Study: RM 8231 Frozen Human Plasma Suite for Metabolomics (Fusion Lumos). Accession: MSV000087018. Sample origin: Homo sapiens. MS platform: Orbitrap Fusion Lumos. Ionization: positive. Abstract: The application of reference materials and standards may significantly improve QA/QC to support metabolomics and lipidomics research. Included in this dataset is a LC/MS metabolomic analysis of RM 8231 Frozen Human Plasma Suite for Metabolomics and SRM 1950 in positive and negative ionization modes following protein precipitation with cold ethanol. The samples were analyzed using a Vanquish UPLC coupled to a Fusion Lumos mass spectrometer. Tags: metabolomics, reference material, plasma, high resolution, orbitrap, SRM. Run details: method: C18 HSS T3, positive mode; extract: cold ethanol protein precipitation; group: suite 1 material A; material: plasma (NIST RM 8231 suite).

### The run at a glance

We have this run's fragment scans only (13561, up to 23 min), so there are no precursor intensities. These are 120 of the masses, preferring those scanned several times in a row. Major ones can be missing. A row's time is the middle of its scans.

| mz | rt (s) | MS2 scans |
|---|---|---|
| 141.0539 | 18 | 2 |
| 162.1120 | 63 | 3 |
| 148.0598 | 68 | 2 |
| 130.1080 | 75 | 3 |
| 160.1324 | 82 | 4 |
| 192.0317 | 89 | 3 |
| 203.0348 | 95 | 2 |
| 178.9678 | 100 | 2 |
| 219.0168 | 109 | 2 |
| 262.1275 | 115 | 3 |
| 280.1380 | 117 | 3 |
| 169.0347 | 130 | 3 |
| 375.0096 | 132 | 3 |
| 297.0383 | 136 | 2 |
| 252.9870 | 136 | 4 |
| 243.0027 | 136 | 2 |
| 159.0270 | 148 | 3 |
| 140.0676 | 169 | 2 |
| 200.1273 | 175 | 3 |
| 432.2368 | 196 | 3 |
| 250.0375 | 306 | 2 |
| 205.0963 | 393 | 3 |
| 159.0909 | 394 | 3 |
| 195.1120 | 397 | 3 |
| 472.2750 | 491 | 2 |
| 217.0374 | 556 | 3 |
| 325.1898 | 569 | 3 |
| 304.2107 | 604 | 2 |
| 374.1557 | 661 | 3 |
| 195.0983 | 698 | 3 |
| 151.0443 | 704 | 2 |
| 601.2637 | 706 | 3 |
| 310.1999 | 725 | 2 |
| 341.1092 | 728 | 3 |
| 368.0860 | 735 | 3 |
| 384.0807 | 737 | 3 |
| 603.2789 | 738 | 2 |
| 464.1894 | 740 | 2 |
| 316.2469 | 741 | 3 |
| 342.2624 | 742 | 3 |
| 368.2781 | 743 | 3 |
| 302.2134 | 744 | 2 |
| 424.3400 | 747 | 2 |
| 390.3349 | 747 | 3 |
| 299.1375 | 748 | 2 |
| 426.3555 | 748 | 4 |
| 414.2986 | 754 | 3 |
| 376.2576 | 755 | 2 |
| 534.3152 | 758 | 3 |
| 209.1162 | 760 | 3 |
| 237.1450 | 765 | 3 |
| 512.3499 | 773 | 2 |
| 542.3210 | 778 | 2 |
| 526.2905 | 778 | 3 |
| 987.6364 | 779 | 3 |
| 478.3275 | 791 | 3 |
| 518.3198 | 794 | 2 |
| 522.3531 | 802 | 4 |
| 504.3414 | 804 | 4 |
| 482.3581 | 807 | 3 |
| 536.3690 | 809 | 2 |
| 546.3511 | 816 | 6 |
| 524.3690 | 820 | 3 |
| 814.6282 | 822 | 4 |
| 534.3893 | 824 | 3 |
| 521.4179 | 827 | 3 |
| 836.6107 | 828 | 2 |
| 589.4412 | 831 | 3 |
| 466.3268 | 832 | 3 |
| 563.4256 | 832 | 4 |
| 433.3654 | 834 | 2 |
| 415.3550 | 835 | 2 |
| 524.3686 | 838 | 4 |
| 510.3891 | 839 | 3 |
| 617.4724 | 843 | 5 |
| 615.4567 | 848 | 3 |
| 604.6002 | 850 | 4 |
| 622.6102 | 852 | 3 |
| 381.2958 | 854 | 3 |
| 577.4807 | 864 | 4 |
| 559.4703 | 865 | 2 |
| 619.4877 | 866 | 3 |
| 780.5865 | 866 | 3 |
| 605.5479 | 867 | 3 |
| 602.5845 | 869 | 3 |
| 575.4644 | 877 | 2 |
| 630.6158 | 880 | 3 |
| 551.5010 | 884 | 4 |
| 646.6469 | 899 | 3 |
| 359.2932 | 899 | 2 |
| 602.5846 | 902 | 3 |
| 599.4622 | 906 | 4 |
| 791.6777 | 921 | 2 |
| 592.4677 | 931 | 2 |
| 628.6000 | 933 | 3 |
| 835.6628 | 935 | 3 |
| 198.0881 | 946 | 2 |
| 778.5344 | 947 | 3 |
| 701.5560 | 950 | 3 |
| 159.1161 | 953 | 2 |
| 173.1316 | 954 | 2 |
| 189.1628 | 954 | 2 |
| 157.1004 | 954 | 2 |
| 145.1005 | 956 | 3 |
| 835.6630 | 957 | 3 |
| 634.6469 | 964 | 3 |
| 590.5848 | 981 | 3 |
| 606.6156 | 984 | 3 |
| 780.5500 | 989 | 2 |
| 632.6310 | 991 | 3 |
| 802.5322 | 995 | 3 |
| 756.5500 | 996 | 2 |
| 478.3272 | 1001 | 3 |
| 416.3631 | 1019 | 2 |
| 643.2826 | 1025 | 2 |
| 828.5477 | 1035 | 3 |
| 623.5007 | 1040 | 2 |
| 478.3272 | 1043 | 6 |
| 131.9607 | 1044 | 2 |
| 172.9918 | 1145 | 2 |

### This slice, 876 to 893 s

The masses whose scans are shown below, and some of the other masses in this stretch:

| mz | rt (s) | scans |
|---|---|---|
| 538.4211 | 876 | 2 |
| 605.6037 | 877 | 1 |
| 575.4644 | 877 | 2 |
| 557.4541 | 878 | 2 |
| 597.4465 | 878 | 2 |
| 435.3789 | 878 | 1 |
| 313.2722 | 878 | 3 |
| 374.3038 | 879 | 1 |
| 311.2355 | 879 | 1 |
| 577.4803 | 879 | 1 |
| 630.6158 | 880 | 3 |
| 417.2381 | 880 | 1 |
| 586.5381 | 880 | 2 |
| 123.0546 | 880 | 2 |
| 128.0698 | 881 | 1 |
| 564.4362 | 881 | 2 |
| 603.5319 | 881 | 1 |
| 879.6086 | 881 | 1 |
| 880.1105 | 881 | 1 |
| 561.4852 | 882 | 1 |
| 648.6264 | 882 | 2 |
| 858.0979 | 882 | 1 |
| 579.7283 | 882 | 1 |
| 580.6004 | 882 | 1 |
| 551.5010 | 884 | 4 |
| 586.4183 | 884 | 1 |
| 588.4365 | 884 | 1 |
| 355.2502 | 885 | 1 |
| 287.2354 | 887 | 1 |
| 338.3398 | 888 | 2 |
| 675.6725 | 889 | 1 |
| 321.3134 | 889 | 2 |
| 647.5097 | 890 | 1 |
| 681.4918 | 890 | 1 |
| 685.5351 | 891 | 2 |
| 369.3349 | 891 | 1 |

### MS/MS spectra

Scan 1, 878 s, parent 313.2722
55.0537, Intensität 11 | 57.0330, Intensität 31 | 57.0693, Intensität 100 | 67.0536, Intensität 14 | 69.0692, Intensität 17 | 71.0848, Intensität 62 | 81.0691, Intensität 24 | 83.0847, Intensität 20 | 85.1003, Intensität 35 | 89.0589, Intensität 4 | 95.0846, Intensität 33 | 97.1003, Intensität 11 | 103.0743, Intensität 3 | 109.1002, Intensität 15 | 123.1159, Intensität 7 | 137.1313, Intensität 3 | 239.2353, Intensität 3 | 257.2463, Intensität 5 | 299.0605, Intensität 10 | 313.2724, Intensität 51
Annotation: Composition C19H37O3+; not identified further. Likely class: Glycerolipids.
Assigned peaks: 55.0537 C4H7+; 57.0330 C3H5O+; 57.0693 C4H9+; 67.0536 C5H7+; 69.0692 C5H9+; 71.0848 C5H11+; 81.0691 C6H9+; 83.0847 C6H11+; 85.1003 C6H13+; 95.0846 C7H11+; 97.1003 C7H13+; 109.1002 C8H13+; 123.1159 C9H15+; 257.2463 C16H33O2+ loss of C3H4O; 313.2724 C19H37O3+ (precursor)

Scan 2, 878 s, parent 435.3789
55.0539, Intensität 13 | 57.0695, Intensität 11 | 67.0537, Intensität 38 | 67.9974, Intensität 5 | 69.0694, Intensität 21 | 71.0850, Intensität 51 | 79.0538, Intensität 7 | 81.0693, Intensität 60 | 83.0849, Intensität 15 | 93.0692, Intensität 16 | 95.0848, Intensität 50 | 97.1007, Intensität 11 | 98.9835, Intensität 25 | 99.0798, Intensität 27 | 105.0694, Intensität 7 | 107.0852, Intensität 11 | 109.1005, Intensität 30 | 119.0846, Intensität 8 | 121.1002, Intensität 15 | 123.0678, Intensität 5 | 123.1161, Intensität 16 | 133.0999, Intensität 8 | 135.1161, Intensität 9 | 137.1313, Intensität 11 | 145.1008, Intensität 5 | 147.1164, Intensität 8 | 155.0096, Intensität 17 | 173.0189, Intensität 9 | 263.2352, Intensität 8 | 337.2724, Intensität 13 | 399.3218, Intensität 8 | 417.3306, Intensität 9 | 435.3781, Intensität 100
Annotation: Composition C28H51O3+; not identified further.
Assigned peaks: 55.0539 C4H7+; 57.0695 C4H9+; 67.0537 C5H7+; 69.0694 C5H9+; 71.0850 C5H11+; 79.0538 C6H7+; 81.0693 C6H9+; 83.0849 C6H11+; 93.0692 C7H9+; 95.0848 C7H11+; 97.1007 C7H13+; 99.0798 C6H11O+; 105.0694 C8H9+; 107.0852 C8H11+; 109.1005 C8H13+; 119.0846 C9H11+; 121.1002 C9H13+; 123.1161 C9H15+; 133.0999 C10H13+; 135.1161 C10H15+; 137.1313 C10H17+; 145.1008 C11H13+; 147.1164 C11H15+; 263.2352 C18H31O+; 337.2724 C21H37O3+ loss of C7H14; 435.3781 C28H51O3+ (precursor)

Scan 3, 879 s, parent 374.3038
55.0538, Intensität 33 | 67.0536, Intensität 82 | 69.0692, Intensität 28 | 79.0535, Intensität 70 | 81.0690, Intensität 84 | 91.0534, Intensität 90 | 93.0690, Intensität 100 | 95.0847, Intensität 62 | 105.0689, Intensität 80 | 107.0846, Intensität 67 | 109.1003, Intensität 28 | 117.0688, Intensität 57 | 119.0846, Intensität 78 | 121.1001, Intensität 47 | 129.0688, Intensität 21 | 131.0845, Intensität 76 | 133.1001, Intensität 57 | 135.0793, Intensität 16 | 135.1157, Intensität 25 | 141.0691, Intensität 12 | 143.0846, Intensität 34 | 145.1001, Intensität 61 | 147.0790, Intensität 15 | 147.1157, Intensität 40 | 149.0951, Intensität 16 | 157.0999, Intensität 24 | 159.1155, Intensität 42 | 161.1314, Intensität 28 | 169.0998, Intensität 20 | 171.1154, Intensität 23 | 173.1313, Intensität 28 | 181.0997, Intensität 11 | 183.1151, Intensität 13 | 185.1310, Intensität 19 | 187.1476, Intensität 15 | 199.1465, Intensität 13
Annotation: Composition C24H40NO2+; not identified further.
Assigned peaks: 55.0538 C4H7+; 67.0536 C5H7+; 69.0692 C5H9+; 79.0535 C6H7+; 81.0690 C6H9+; 91.0534 C7H7+; 93.0690 C7H9+; 95.0847 C7H11+; 105.0689 C8H9+; 107.0846 C8H11+; 109.1003 C8H13+; 117.0688 C9H9+; 119.0846 C9H11+; 121.1001 C9H13+; 129.0688 C10H9+; 131.0845 C10H11+; 133.1001 C10H13+; 135.0793 C9H11O+; 135.1157 C10H15+; 141.0691 C11H9+; 143.0846 C11H11+; 145.1001 C11H13+; 147.0790 C10H11O+; 147.1157 C11H15+; 149.0951 C10H13O+; 157.0999 C12H13+; 159.1155 C12H15+; 161.1314 C12H17+; 169.0998 C13H13+; 171.1154 C13H15+; 173.1313 C13H17+; 181.0997 C14H13+; 183.1151 C14H15+; 185.1310 C14H17+; 187.1476 C14H19+; 199.1465 C15H19+

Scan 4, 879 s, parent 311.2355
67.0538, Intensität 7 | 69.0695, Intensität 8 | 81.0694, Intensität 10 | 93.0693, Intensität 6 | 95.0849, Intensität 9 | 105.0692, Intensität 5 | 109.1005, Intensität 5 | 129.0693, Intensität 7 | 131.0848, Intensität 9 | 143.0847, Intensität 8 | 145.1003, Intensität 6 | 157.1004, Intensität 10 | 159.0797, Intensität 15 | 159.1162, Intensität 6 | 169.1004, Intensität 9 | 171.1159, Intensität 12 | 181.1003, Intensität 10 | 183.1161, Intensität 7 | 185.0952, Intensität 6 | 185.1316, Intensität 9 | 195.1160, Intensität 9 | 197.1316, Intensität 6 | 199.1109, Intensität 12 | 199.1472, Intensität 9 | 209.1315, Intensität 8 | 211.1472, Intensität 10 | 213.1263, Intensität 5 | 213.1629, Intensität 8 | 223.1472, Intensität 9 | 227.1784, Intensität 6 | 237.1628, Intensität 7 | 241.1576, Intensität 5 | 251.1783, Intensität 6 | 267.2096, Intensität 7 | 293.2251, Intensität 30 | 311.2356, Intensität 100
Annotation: Composition C22H31O+; not identified further.
Assigned peaks: 67.0538 C5H7+; 69.0695 C5H9+; 81.0694 C6H9+; 93.0693 C7H9+; 95.0849 C7H11+; 105.0692 C8H9+; 109.1005 C8H13+; 129.0693 C10H9+; 131.0848 C10H11+; 143.0847 C11H11+; 145.1003 C11H13+; 157.1004 C12H13+; 159.0797 C11H11O+; 159.1162 C12H15+; 169.1004 C13H13+; 171.1159 C13H15+; 181.1003 C14H13+; 183.1161 C14H15+; 185.0952 C13H13O+; 185.1316 C14H17+; 195.1160 C15H15+; 197.1316 C15H17+; 199.1109 C14H15O+; 199.1472 C15H19+; 209.1315 C16H17+; 211.1472 C16H19+; 213.1263 C15H17O+ loss of C7H14; 213.1629 C16H21+ loss of C6H10O; 223.1472 C17H19+ loss of C5H12O; 227.1784 C17H23+ loss of C5H8O; 237.1628 C18H21+ loss of C4H10O; 241.1576 C17H21O+ loss of C5H10; 251.1783 C19H23+ loss of C3H8O; 267.2096 C20H27+ loss of C2H4O; 293.2251 C22H29+ loss of H2O; 311.2356 C22H31O+ (precursor)

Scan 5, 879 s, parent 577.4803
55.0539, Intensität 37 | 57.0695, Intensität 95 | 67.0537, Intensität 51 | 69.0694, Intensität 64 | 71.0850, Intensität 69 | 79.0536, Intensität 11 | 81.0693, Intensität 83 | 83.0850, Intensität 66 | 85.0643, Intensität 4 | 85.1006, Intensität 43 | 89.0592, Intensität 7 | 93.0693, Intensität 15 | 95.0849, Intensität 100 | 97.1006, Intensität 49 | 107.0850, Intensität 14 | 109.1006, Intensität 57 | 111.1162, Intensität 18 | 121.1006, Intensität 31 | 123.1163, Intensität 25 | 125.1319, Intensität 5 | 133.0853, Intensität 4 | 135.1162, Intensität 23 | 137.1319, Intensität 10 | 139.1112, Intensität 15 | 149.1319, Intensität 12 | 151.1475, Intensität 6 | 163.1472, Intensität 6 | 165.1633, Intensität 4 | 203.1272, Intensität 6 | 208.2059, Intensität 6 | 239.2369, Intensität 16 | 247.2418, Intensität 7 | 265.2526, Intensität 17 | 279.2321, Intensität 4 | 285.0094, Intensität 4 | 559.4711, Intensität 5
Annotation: Composition C36H65O5+; not identified further.
Assigned peaks: 55.0539 C4H7+; 57.0695 C4H9+; 67.0537 C5H7+; 69.0694 C5H9+; 71.0850 C5H11+; 79.0536 C6H7+; 81.0693 C6H9+; 83.0850 C6H11+; 85.1006 C6H13+; 93.0693 C7H9+; 95.0849 C7H11+; 97.1006 C7H13+; 107.0850 C8H11+; 109.1006 C8H13+; 111.1162 C8H15+; 121.1006 C9H13+; 123.1163 C9H15+; 125.1319 C9H17+; 135.1162 C10H15+; 137.1319 C10H17+; 139.1112 C9H15O+; 149.1319 C11H17+; 151.1475 C11H19+; 163.1472 C12H19+; 165.1633 C12H21+; 203.1272 C10H19O4+

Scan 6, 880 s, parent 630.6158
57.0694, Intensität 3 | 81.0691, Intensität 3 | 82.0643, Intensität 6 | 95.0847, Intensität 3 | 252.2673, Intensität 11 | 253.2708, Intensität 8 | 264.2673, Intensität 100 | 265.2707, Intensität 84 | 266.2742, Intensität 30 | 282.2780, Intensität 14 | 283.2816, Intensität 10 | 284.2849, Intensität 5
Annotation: Fragments are those of a ceramide. Mass fits Cer 18:1;O2/24:1, C42H81NO3, as [M+H-H2O]+.
Assigned peaks: 82.0643 C5H8N+; 252.2673 C17H34N+; 264.2673 C18H34N+; 282.2780 C18H36NO+

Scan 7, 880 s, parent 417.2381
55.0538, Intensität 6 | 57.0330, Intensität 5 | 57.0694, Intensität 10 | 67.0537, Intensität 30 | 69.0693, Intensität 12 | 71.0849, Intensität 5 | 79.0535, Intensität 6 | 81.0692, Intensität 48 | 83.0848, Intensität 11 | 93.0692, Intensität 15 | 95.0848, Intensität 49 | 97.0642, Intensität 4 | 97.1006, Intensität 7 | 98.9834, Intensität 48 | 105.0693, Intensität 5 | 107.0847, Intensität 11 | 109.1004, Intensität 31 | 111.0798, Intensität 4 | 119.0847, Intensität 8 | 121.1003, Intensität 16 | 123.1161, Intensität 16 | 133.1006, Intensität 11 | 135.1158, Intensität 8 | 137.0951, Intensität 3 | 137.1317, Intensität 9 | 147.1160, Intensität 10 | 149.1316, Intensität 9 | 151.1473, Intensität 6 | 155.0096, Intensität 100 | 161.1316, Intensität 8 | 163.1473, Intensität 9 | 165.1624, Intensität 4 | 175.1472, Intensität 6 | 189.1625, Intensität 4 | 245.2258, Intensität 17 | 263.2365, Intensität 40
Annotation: Tentative composition C21H38O6P+.
Assigned peaks: 55.0538 C4H7+; 57.0330 C3H5O+; 57.0694 C4H9+; 67.0537 C5H7+; 69.0693 C5H9+; 71.0849 C5H11+; 79.0535 C6H7+; 81.0692 C6H9+; 83.0848 C6H11+; 93.0692 C7H9+; 95.0848 C7H11+; 97.0642 C6H9O+; 97.1006 C7H13+; 98.9834 H4O4P+; 105.0693 C8H9+; 107.0847 C8H11+; 109.1004 C8H13+; 119.0847 C9H11+; 121.1003 C9H13+; 123.1161 C9H15+; 133.1006 C10H13+; 135.1158 C10H15+; 137.1317 C10H17+; 147.1160 C11H15+; 149.1316 C11H17+; 151.1473 C11H19+; 155.0096 C3H8O5P+; 161.1316 C12H17+; 163.1473 C12H19+; 175.1472 C13H19+
Ranked candidates for C21H37O6P [M+H]+: CPA(18:2(9Z,12Z)/0:0), CCCCCC=CCC=CCCCCCCCC(=O)OCC1COP(=O)(O)O1 (0.26); none of these (0.74)

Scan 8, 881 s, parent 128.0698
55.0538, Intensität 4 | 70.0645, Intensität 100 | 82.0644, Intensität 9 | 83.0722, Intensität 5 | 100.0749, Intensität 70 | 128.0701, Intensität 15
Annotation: Composition C6H10NO2+; not identified further.
Assigned peaks: 55.0538 C4H7+ loss of C2H3NO2; 70.0645 C4H8N+ loss of C2H2O2; 82.0644 C5H8N+ loss of CH2O2; 100.0749 C5H10NO+ loss of CO; 128.0701 C6H10NO2+ (precursor)
Ranked candidates for C6H9NO2 [M+H]+: 5,6,7,7a-tetrahydro-3H-pyrrolo[1,2-c][1,3]oxazol-1-one, O=C1OCN2CCCC12 (0.21); none of these (0.79)

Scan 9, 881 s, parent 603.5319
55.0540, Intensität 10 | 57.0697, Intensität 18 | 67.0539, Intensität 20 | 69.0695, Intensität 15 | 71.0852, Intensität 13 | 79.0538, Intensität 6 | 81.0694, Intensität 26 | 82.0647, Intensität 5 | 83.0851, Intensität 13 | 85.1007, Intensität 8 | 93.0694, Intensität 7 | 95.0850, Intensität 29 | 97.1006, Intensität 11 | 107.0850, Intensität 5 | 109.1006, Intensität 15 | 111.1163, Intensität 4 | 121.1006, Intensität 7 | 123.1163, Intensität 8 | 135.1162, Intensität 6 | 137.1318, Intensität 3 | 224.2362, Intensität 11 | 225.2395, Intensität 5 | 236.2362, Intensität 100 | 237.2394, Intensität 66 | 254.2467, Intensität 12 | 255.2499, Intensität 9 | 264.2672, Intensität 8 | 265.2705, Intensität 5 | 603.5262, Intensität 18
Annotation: Tentative composition C39H71O4+. This spectrum alone may not be enough to confirm it. Much of the strong signal is not assigned to this ion.

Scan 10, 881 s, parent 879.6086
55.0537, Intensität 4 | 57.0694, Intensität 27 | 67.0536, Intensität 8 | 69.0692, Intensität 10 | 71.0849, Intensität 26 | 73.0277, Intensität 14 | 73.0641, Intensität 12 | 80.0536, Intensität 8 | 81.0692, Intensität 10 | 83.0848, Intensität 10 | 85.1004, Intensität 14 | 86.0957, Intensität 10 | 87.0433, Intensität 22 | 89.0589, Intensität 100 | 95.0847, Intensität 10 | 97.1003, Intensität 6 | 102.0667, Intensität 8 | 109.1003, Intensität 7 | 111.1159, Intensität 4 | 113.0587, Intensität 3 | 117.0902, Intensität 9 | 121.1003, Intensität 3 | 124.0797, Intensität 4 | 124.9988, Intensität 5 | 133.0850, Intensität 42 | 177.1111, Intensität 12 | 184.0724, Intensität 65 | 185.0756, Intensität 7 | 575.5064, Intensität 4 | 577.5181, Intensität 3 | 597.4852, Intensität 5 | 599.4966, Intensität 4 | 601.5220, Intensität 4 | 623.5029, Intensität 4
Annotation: Fragments with one fitting formula: 133.0850 C6H13O3+, 117.0902 C6H13O2+, 109.1003 C8H13+, 97.1003 C7H13+, 95.0847 C7H11+, 89.0589 C4H9O2+, 87.0433 C4H7O2+, 86.0957 C5H12N+, 85.1004 C6H13+, 83.0848 C6H11+, 81.0692 C6H9+, 73.0641 C4H9O+, 73.0277 C3H5O2+, 71.0849 C5H11+, 69.0692 C5H9+, 67.0536 C5H7+, 57.0694 C4H9+.

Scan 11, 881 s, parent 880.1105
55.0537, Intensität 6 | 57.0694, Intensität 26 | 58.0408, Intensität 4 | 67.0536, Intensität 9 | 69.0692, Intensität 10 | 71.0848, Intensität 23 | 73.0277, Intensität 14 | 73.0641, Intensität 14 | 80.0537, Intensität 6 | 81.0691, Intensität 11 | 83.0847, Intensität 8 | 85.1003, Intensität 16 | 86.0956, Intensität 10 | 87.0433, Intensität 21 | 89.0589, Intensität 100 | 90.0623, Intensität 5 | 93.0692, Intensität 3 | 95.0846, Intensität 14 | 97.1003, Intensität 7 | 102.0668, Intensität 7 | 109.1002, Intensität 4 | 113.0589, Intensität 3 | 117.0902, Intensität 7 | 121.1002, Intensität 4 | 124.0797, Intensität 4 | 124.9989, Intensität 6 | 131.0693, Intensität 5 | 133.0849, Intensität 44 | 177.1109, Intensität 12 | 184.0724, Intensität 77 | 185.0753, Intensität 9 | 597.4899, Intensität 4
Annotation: Fragments with one fitting formula: 133.0849 C6H13O3+, 117.0902 C6H13O2+, 97.1003 C7H13+, 95.0846 C7H11+, 89.0589 C4H9O2+, 87.0433 C4H7O2+, 86.0956 C5H12N+, 85.1003 C6H13+, 83.0847 C6H11+, 81.0691 C6H9+, 73.0641 C4H9O+, 73.0277 C3H5O2+, 71.0848 C5H11+, 69.0692 C5H9+, 67.0536 C5H7+, 57.0694 C4H9+, 55.0537 C4H7+.

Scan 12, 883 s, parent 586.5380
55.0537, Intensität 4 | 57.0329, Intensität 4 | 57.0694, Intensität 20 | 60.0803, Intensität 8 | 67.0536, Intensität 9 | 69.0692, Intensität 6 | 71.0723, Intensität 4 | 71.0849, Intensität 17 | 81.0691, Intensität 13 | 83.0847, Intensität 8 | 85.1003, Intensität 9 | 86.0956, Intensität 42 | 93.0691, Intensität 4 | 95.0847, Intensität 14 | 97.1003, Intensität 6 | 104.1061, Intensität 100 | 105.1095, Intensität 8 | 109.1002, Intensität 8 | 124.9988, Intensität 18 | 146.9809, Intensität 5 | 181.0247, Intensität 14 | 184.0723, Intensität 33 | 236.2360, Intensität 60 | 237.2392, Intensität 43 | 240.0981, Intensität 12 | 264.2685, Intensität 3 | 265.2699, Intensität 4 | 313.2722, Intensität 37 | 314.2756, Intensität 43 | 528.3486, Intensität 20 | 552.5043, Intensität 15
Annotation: Fragments with one fitting formula: 109.1002 C8H13+, 104.1061 C5H14NO+, 97.1003 C7H13+, 95.0847 C7H11+, 86.0956 C5H12N+, 85.1003 C6H13+, 83.0847 C6H11+, 81.0691 C6H9+, 71.0849 C5H11+, 69.0692 C5H9+, 67.0536 C5H7+, 60.0803 C3H10N+, 57.0694 C4H9+.

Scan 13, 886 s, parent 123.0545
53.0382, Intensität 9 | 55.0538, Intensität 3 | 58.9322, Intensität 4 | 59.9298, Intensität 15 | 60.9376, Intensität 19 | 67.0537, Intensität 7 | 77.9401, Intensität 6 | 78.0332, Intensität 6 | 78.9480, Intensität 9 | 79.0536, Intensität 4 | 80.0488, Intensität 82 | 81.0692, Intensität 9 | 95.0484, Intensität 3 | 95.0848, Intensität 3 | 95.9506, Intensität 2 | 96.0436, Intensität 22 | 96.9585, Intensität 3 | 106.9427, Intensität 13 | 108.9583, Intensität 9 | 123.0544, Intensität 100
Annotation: C6H6N2O, seen as [M+H]+; assigned to Nicotinamide, NC(=O)c1cccnc1.
Assigned peaks: 53.0382 C4H5+ loss of C2H2N2O; 55.0538 C4H7+ loss of C2N2O; 67.0537 C5H7+ loss of CN2O; 78.0332 C5H4N+ loss of CH3NO; 80.0488 C5H6N+ loss of HNCO; 96.0436 C5H6NO+ loss of HCN; 123.0544 C6H7N2O+ (precursor)
Ranked candidates for C6H6N2O [M+H]+: Nicotinamide, NC(=O)c1cccnc1 (0.96); none of these (0.04)

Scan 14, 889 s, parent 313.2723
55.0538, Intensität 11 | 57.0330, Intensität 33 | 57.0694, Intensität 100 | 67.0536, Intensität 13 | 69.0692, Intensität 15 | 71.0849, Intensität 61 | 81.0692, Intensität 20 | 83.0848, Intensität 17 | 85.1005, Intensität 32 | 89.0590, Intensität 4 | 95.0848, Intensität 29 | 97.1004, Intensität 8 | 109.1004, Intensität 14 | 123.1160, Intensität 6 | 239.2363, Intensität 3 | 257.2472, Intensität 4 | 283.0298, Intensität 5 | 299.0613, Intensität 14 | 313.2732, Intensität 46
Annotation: [M+H-H2O]+ of MG 16:0, C19H38O4.
Assigned peaks: 55.0538 C4H7+; 57.0330 C3H5O+; 57.0694 C4H9+; 67.0536 C5H7+; 69.0692 C5H9+; 71.0849 C5H11+; 81.0692 C6H9+; 83.0848 C6H11+; 85.1005 C6H13+; 95.0848 C7H11+; 97.1004 C7H13+; 109.1004 C8H13+; 123.1160 C9H15+; 313.2732 C19H37O3+ (precursor)

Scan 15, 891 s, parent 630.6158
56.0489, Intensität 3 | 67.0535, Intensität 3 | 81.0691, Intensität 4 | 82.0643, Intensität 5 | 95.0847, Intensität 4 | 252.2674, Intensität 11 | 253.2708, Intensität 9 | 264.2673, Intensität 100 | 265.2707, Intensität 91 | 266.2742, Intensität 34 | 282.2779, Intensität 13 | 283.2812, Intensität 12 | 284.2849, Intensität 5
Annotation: Fragments are those of a ceramide. Mass fits Cer 18:1;O2/24:1, C42H81NO3, as [M+H-H2O]+.
Assigned peaks: 81.0691 C6H9+; 82.0643 C5H8N+; 95.0847 C7H11+; 252.2674 C17H34N+; 264.2673 C18H34N+; 282.2779 C18H36NO+

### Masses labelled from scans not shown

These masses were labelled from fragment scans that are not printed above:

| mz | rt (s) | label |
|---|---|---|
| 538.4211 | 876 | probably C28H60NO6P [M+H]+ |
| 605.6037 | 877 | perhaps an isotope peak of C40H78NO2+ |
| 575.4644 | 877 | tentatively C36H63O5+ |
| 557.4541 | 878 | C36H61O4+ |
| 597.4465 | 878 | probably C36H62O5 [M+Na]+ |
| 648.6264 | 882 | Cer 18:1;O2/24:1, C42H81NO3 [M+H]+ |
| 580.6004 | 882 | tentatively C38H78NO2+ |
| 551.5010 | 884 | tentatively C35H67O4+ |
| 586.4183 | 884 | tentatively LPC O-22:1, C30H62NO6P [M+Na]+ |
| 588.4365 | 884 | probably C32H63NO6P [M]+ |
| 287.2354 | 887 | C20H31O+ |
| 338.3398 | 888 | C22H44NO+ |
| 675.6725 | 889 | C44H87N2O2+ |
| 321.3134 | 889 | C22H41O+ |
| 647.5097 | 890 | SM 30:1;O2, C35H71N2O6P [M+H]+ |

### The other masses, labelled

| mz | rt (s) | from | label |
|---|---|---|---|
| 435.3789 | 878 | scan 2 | C28H51O3+ |
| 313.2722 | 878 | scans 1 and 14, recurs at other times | MG 16:0, C19H38O4 [M+H-H2O]+ (perhaps background, or a peak's tail) |
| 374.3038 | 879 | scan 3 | C24H40NO2+ |
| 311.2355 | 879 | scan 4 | C22H31O+ |
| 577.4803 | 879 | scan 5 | C36H65O5+ |
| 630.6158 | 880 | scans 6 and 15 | Cer 18:1;O2/24:1, C42H81NO3 [M+H-H2O]+ |
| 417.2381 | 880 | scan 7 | tentatively C21H38O6P+ |
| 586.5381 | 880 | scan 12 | unassigned |
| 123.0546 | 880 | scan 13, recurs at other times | Nicotinamide, C6H6N2O [M+H]+ (perhaps background, or a peak's tail) |
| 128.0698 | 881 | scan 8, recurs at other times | C6H10NO2+ (perhaps background, or a peak's tail) |
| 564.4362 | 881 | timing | probably [M+H]+ of the molecule that gives 586.4183 (tentatively LPC O-22:1) |
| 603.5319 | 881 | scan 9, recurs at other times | tentatively C39H71O4+ (the spectrum may be mixed) (perhaps background, or a peak's tail) |
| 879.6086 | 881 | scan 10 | unassigned |
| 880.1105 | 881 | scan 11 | unassigned |
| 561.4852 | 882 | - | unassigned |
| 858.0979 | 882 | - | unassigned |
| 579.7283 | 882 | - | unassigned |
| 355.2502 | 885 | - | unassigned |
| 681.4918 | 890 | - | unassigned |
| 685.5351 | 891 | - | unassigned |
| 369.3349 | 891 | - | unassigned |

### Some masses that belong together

- At 884 s, 2 masses probably come from one molecule, tentatively LPC O-22:1 (C30H62NO6P): 586.4183 [M+Na]+ and 564.4362 [M+H]+.